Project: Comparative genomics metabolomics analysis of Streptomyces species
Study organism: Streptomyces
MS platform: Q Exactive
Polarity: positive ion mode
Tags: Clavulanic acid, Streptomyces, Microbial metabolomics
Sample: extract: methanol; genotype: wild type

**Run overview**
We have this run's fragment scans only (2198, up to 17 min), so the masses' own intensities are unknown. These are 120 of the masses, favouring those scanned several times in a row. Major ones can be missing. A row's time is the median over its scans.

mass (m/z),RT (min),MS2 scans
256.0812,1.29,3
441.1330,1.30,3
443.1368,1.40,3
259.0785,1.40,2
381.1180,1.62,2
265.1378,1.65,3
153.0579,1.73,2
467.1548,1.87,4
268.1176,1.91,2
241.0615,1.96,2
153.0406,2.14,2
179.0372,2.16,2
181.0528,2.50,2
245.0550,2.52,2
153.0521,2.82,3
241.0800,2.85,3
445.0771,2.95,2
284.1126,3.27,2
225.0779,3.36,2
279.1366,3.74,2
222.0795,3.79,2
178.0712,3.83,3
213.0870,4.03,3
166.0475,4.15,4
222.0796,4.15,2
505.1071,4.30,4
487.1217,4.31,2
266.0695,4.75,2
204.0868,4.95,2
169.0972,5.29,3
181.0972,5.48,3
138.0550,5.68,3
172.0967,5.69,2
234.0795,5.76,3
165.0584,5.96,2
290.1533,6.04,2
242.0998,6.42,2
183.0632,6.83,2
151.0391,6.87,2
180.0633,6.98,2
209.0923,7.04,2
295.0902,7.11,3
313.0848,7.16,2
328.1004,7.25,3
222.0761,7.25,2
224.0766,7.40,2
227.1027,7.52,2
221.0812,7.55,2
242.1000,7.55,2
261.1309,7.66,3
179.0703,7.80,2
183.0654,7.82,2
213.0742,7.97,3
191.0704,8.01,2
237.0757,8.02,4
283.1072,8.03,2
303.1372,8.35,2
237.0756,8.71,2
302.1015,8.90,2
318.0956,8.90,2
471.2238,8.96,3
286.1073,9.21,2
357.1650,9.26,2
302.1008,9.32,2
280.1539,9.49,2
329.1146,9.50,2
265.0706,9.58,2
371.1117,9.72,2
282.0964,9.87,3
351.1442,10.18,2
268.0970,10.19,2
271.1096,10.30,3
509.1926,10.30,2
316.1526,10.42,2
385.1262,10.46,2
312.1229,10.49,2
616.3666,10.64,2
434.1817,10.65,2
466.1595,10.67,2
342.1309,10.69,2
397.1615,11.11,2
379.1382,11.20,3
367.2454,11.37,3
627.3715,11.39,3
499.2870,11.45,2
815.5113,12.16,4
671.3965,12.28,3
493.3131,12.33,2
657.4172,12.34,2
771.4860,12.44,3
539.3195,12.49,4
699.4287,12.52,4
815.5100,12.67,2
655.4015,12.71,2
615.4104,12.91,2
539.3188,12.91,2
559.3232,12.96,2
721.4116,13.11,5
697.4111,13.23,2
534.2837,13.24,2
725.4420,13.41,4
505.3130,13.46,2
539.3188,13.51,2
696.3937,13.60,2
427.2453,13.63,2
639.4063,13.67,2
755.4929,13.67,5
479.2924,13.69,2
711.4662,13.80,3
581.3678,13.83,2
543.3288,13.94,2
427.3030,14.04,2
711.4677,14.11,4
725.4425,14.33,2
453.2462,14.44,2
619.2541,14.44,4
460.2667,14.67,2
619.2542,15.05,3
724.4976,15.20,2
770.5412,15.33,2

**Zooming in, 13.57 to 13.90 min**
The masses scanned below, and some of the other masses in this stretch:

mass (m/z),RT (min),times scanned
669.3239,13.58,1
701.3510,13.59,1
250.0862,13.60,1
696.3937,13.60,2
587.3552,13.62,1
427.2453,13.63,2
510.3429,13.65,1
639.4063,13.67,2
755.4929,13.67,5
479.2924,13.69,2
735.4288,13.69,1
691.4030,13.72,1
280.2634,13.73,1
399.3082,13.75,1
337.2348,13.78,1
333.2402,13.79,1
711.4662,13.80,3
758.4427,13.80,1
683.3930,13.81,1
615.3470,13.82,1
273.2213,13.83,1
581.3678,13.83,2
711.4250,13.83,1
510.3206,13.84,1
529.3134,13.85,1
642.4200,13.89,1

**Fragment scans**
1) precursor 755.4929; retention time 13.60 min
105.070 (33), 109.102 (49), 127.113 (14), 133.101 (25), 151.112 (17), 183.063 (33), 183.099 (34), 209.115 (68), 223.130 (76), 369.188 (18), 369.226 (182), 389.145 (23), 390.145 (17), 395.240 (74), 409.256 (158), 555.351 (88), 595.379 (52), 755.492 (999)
Small ions: 151.112 C10H15O+, 133.101 C10H13+, 127.113 C8H15O+, 109.102 C8H13+, 105.070 C8H9+. Formula: undetermined. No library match.

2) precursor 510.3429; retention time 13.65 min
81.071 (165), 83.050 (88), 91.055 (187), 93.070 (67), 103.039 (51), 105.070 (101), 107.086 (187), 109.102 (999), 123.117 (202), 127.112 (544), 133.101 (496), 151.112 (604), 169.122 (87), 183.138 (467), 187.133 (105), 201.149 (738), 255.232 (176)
Best ion formula, uncertain: C28H48NO7+. Confidence 0.86.
Fragment ions: m/z 255.232 C16H31O2+ | m/z 201.149 C11H21O3+ | m/z 187.133 C10H19O3+ | m/z 183.138 C11H19O2+ | m/z 169.122 C10H17O2+ | m/z 151.112 C10H15O+ | m/z 133.101 C10H13+ | m/z 127.112 C8H15O+ | m/z 123.117 C9H15+ | m/z 109.102 C8H13+ | m/z 107.086 C8H11+ | m/z 105.070 C8H9+ | m/z 103.039 C4H7O3+ | m/z 93.070 C7H9+ | m/z 91.055 C7H7+ | m/z 83.050 C5H7O+ | m/z 81.071 C6H9+

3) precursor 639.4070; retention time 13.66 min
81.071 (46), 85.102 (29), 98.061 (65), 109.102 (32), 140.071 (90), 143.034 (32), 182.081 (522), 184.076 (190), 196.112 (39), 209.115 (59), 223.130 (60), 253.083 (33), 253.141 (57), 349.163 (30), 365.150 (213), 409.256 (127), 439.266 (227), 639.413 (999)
Small ions: 140.071 C7H10NO2+, 109.102 C8H13+, 98.061 C5H8NO+, 85.102 C6H13+, 81.071 C6H9+. Formula: undetermined. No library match.

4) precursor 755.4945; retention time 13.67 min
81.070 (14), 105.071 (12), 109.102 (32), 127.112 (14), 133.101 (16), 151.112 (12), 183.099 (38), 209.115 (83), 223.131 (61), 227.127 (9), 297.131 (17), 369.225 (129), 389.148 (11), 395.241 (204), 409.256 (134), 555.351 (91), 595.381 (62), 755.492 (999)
Small ions: 133.101 C10H13+, 127.112 C8H15O+, 109.102 C8H13+, 105.071 C8H9+, 81.070 C6H9+. Formula: undetermined. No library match.

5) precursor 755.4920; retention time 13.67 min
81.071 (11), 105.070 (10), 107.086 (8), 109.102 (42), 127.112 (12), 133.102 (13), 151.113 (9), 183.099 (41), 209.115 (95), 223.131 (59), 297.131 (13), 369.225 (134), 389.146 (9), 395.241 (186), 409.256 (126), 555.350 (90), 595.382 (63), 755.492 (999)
Small ions: 133.102 C10H13+, 127.112 C8H15O+, 109.102 C8H13+, 105.070 C8H9+, 81.071 C6H9+. Tentative formulas, best first: C39H72NaO12+ 0.11. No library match.

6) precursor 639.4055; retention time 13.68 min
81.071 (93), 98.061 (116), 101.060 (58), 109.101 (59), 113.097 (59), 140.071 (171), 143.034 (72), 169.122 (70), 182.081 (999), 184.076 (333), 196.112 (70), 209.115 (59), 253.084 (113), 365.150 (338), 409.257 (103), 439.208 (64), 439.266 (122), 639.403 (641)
Small ions: 169.122 C10H17O2+, 140.071 C7H10NO2+, 113.097 C7H13O+, 109.101 C8H13+, 101.060 C5H9O2+, 98.061 C5H8NO+, 81.071 C6H9+. Formula: undetermined. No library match.

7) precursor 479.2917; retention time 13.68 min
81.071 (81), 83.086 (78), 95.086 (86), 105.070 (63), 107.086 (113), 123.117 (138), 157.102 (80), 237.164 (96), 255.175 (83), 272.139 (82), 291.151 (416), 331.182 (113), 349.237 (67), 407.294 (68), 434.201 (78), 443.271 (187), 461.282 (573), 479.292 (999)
Mass differences fit H2O to 461.282, 2 H2O to 443.271. Small ions: 157.102 C12H13+, 123.117 C9H15+, 107.086 C8H11+, 105.070 C8H9+, 95.086 C7H11+, 83.086 C6H11+. Tentative formulas, best first: C29H39N2O4+ 0.36. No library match.

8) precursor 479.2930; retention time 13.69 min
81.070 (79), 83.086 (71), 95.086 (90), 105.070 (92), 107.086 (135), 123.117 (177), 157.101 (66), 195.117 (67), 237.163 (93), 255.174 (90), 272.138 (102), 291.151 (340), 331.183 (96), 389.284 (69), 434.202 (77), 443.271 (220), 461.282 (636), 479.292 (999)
Small ions: 123.117 C9H15+, 107.086 C8H11+, 105.070 C8H9+, 95.086 C7H11+, 83.086 C6H11+, 81.070 C6H9+. Formula: undetermined. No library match.

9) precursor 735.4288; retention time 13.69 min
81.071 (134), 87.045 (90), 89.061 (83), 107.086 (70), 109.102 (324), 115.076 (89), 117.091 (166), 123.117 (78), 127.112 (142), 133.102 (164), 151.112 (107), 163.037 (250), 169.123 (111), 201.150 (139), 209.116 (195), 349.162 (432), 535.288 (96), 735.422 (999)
Small ions: 169.123 C10H17O2+, 151.112 C10H15O+, 133.102 C10H13+, 127.112 C8H15O+, 123.117 C9H15+, 117.091 C6H13O2+, 115.076 C6H11O2+, 109.102 C8H13+, 107.086 C8H11+. Tentative formulas, best first: C38H64NaO12+ 0.26. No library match.

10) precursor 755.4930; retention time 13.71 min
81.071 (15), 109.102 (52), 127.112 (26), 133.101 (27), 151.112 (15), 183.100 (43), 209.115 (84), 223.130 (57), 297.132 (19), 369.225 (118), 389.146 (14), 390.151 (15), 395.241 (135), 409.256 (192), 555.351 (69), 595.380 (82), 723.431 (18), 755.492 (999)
Small ions: 151.112 C10H15O+, 133.101 C10H13+, 127.112 C8H15O+, 109.102 C8H13+, 81.071 C6H9+. Formula: undetermined. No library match.

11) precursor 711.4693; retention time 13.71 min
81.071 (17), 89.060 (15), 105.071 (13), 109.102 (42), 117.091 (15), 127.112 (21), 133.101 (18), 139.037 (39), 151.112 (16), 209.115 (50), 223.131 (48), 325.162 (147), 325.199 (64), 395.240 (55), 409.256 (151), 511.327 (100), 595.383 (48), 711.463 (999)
Small ions: 151.112 C10H15O+, 133.101 C10H13+, 127.112 C8H15O+, 117.091 C6H13O2+, 109.102 C8H13+, 105.071 C8H9+, 89.060 C4H9O2+, 81.071 C6H9+. Formula: undetermined. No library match.

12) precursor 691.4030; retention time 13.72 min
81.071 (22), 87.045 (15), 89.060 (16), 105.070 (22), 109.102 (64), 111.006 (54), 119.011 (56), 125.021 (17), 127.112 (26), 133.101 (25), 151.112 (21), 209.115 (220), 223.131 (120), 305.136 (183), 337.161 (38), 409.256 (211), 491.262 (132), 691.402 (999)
Small ions: 151.112 C10H15O+, 133.101 C10H13+, 127.112 C8H15O+, 109.102 C8H13+, 105.070 C8H9+, 89.060 C4H9O2+, 87.045 C4H7O2+, 81.071 C6H9+. Tentative formulas, best first: C36H60NaO11+ 0.30. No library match.

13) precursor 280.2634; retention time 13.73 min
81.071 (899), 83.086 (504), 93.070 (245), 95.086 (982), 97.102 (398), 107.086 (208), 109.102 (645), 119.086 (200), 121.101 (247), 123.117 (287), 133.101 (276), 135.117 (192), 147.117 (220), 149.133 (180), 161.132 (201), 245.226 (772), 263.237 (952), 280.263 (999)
The ion is C18H34NO+. Confidence 0.99. Likely class: Fatty Acyls.
Fragment ions: m/z 280.263 C18H34NO+ precursor | m/z 263.237 C18H31O+ | m/z 245.226 C18H29+ | m/z 149.133 C11H17+ | m/z 147.117 C11H15+ | m/z 135.117 C10H15+ | m/z 133.101 C10H13+ | m/z 123.117 C9H15+ | m/z 121.101 C9H13+ | m/z 119.086 C9H11+ | m/z 109.102 C8H13+ | m/z 107.086 C8H11+ | m/z 97.102 C7H13+ | m/z 95.086 C7H11+ | m/z 93.070 C7H9+ | m/z 83.086 C6H11+ | m/z 81.071 C6H9+

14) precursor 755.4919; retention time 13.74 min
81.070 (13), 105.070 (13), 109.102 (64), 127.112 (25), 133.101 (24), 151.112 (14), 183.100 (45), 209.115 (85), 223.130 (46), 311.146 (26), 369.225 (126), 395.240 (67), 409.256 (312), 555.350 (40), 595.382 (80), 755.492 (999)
Small ions: 133.101 C10H13+, 127.112 C8H15O+, 109.102 C8H13+. Tentative formulas, best first: C39H72NaO12+ 0.18. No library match.

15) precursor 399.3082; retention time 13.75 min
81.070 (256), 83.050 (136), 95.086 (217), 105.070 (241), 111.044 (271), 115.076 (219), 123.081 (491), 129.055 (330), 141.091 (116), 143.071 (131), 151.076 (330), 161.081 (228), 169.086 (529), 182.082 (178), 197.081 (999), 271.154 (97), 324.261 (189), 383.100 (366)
Best ion formula, uncertain: C21H44NaO5+. This ion alone may not settle the call. Confidence 0.73.
Fragment ions: m/z 161.081 C7H13O4+ | m/z 143.071 C7H11O3+ | m/z 141.091 C8H13O2+ | m/z 129.055 C6H9O3+ | m/z 123.081 C8H11O+ | m/z 115.076 C6H11O2+ | m/z 111.044 C6H7O2+ | m/z 105.070 C8H9+ | m/z 95.086 C7H11+ | m/z 83.050 C5H7O+ | m/z 81.070 C6H9+

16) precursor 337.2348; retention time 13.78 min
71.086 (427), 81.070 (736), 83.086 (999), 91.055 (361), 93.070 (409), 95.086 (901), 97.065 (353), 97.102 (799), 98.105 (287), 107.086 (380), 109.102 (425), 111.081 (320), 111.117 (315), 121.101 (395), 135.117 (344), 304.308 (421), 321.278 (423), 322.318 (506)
Small ions: 135.117 C10H15+, 121.101 C9H13+, 111.117 C8H15+, 111.081 C7H11O+, 109.102 C8H13+, 107.086 C8H11+, 97.102 C7H13+, 97.065 C6H9O+, 95.086 C7H11+, 93.070 C7H9+, 91.055 C7H7+, 83.086 C6H11+, 81.070 C6H9+, 71.086 C5H11+. Formula: undetermined. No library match.

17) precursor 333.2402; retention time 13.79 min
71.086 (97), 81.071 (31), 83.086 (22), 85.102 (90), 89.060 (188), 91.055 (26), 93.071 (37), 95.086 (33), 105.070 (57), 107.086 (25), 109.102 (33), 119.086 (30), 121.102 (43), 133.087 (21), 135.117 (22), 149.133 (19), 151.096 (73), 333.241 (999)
The ion is C19H34NaO3+. This ion alone may not settle the call. Confidence 0.92.
Fragment ions: m/z 333.241 C19H34NaO3+ precursor | m/z 149.133 C11H17+ | m/z 135.117 C10H15+ | m/z 121.102 C9H13+ | m/z 119.086 C9H11+ | m/z 109.102 C8H13+ | m/z 107.086 C8H11+ | m/z 105.070 C8H9+ | m/z 95.086 C7H11+ | m/z 93.071 C7H9+ | m/z 91.055 C7H7+ | m/z 85.102 C6H13+ | m/z 83.086 C6H11+ | m/z 81.071 C6H9+ | m/z 71.086 C5H11+

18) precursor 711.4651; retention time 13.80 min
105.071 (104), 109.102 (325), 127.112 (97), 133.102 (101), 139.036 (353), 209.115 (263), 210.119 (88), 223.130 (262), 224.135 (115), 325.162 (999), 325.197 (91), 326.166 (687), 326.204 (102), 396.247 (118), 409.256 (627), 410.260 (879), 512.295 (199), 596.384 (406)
Small ions: 133.102 C10H13+, 127.112 C8H15O+, 109.102 C8H13+, 105.071 C8H9+. Formula: undetermined. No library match.

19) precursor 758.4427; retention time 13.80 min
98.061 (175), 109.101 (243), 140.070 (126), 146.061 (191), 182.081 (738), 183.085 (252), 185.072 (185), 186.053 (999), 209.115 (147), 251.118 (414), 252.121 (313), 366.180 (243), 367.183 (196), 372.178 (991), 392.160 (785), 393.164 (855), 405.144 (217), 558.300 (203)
Small ions: 109.101 C8H13+, 98.061 C5H8NO+. Formula: undetermined. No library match.

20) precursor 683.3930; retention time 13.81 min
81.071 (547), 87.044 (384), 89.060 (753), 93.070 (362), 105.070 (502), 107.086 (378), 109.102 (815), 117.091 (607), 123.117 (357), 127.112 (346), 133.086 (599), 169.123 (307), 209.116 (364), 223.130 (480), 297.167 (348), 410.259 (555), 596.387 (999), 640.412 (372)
Small ions: 169.123 C10H17O2+, 127.112 C8H15O+, 123.117 C9H15+, 117.091 C6H13O2+, 109.102 C8H13+, 107.086 C8H11+, 105.070 C8H9+, 93.070 C7H9+, 89.060 C4H9O2+, 87.044 C4H7O2+, 81.071 C6H9+. Formula: undetermined. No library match.

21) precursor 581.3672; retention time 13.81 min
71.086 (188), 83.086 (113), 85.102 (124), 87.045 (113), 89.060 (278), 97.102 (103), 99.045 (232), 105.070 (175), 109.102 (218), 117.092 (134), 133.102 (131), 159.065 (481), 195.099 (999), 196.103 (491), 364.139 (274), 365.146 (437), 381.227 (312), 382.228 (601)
Small ions: 133.102 C10H13+, 117.092 C6H13O2+, 109.102 C8H13+, 105.070 C8H9+, 99.045 C5H7O2+, 97.102 C7H13+, 89.060 C4H9O2+, 87.045 C4H7O2+, 85.102 C6H13+, 83.086 C6H11+. Formula: undetermined. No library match.

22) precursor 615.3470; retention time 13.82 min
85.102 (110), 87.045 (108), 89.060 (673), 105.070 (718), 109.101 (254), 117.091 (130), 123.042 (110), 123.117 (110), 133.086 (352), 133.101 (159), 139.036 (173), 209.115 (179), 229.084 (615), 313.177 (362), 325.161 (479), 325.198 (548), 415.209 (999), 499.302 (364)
Small ions: 133.086 C6H13O3+, 123.117 C9H15+, 117.091 C6H13O2+, 109.101 C8H13+, 105.070 C8H9+, 89.060 C4H9O2+, 87.045 C4H7O2+, 85.102 C6H13+. Formula: undetermined. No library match.

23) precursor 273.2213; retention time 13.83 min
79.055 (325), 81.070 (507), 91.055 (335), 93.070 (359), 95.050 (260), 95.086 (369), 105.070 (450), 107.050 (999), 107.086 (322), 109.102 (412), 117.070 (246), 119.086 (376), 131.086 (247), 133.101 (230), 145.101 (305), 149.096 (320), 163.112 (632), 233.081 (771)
The ion is C19H29O+. Confidence 0.99.
Fragment ions: m/z 163.112 C11H15O+ | m/z 149.096 C10H13O+ | m/z 145.101 C11H13+ | m/z 133.101 C10H13+ | m/z 131.086 C10H11+ | m/z 119.086 C9H11+ | m/z 117.070 C9H9+ | m/z 109.102 C8H13+ | m/z 107.086 C8H11+ | m/z 107.050 C7H7O+ | m/z 105.070 C8H9+ | m/z 95.086 C7H11+ | m/z 95.050 C6H7O+ | m/z 93.070 C7H9+ | m/z 91.055 C7H7+ | m/z 81.070 C6H9+ | m/z 79.055 C6H7+

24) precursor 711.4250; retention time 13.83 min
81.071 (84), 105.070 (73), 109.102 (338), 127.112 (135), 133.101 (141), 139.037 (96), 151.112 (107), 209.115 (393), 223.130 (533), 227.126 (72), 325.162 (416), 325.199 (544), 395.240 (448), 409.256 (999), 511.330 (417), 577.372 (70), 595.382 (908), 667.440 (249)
Small ions: 151.112 C10H15O+, 133.101 C10H13+, 127.112 C8H15O+, 109.102 C8H13+, 105.070 C8H9+, 81.071 C6H9+. Formula: undetermined. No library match.

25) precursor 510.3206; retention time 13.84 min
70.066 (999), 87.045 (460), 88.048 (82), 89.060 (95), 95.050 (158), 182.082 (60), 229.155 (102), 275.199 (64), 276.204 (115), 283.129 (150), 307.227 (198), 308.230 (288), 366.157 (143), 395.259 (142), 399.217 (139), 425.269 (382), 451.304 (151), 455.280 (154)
Small ions: 95.050 C6H7O+, 89.060 C4H9O2+, 87.045 C4H7O2+, 70.066 C4H8N+. Formula: undetermined. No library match.

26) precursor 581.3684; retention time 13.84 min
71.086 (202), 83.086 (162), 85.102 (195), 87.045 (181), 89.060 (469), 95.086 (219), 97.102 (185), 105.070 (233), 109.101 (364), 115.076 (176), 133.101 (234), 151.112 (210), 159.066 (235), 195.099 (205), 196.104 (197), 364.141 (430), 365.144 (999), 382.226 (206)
Best ion formula, uncertain: C32H53O9+. Confidence 0.60.
Fragment ions: m/z 159.066 C7H11O4+ | m/z 151.112 C10H15O+ | m/z 133.101 C10H13+ | m/z 115.076 C6H11O2+ | m/z 109.101 C8H13+ | m/z 105.070 C8H9+ | m/z 97.102 C7H13+ | m/z 95.086 C7H11+ | m/z 87.045 C4H7O2+ | m/z 85.102 C6H13+ | m/z 83.086 C6H11+ | m/z 71.086 C5H11+

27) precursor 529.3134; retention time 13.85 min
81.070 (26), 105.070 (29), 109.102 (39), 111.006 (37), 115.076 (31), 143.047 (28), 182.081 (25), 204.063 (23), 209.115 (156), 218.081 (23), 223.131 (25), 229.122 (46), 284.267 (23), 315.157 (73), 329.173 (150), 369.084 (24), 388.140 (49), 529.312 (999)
Best ion formula, uncertain: C29H46NaO7+. Confidence 0.84.
Fragment ions: m/z 529.312 C29H46NaO7+ precursor | m/z 329.173 C18H26NaO4+ | m/z 315.157 C17H24NaO4+ | m/z 229.122 C15H17O2+ | m/z 223.131 C11H20NaO3+ | m/z 209.115 C10H18NaO3+ | m/z 143.047 C8H8NaO+ | m/z 115.076 C6H11O2+ | m/z 111.006 C3H4NaO3+ | m/z 109.102 C8H13+ | m/z 105.070 C8H9+ | m/z 81.070 C6H9+

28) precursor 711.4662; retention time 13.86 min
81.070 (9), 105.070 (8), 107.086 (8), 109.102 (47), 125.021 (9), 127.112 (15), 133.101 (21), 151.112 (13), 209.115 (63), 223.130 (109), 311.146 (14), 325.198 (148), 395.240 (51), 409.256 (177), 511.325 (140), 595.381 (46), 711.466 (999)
Small ions: 151.112 C10H15O+, 133.101 C10H13+, 127.112 C8H15O+, 109.102 C8H13+. Tentative formulas, best first: C37H68NaO11+ 0.12. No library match.

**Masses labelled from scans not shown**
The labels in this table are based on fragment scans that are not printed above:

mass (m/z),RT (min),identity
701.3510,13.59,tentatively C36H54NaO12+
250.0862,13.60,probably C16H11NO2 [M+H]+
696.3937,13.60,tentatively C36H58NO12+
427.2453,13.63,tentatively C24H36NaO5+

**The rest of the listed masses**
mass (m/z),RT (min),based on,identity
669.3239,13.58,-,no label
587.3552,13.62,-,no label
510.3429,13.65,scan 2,tentatively C28H48NO7+
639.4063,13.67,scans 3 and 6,no label
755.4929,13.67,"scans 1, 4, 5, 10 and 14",no label
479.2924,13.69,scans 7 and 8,no label
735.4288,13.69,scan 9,no label
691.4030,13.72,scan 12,no label
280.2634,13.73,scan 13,C18H34NO+
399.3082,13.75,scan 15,tentatively C21H44NaO5+
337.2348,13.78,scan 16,no label
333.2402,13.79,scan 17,probably C19H34NaO3+
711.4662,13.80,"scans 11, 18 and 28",no label
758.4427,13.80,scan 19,no label
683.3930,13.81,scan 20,no label
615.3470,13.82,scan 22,no label
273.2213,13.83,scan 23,C19H29O+
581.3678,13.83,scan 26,tentatively C32H53O9+
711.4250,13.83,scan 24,no label
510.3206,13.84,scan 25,no label
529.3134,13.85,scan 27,tentatively C29H46NaO7+
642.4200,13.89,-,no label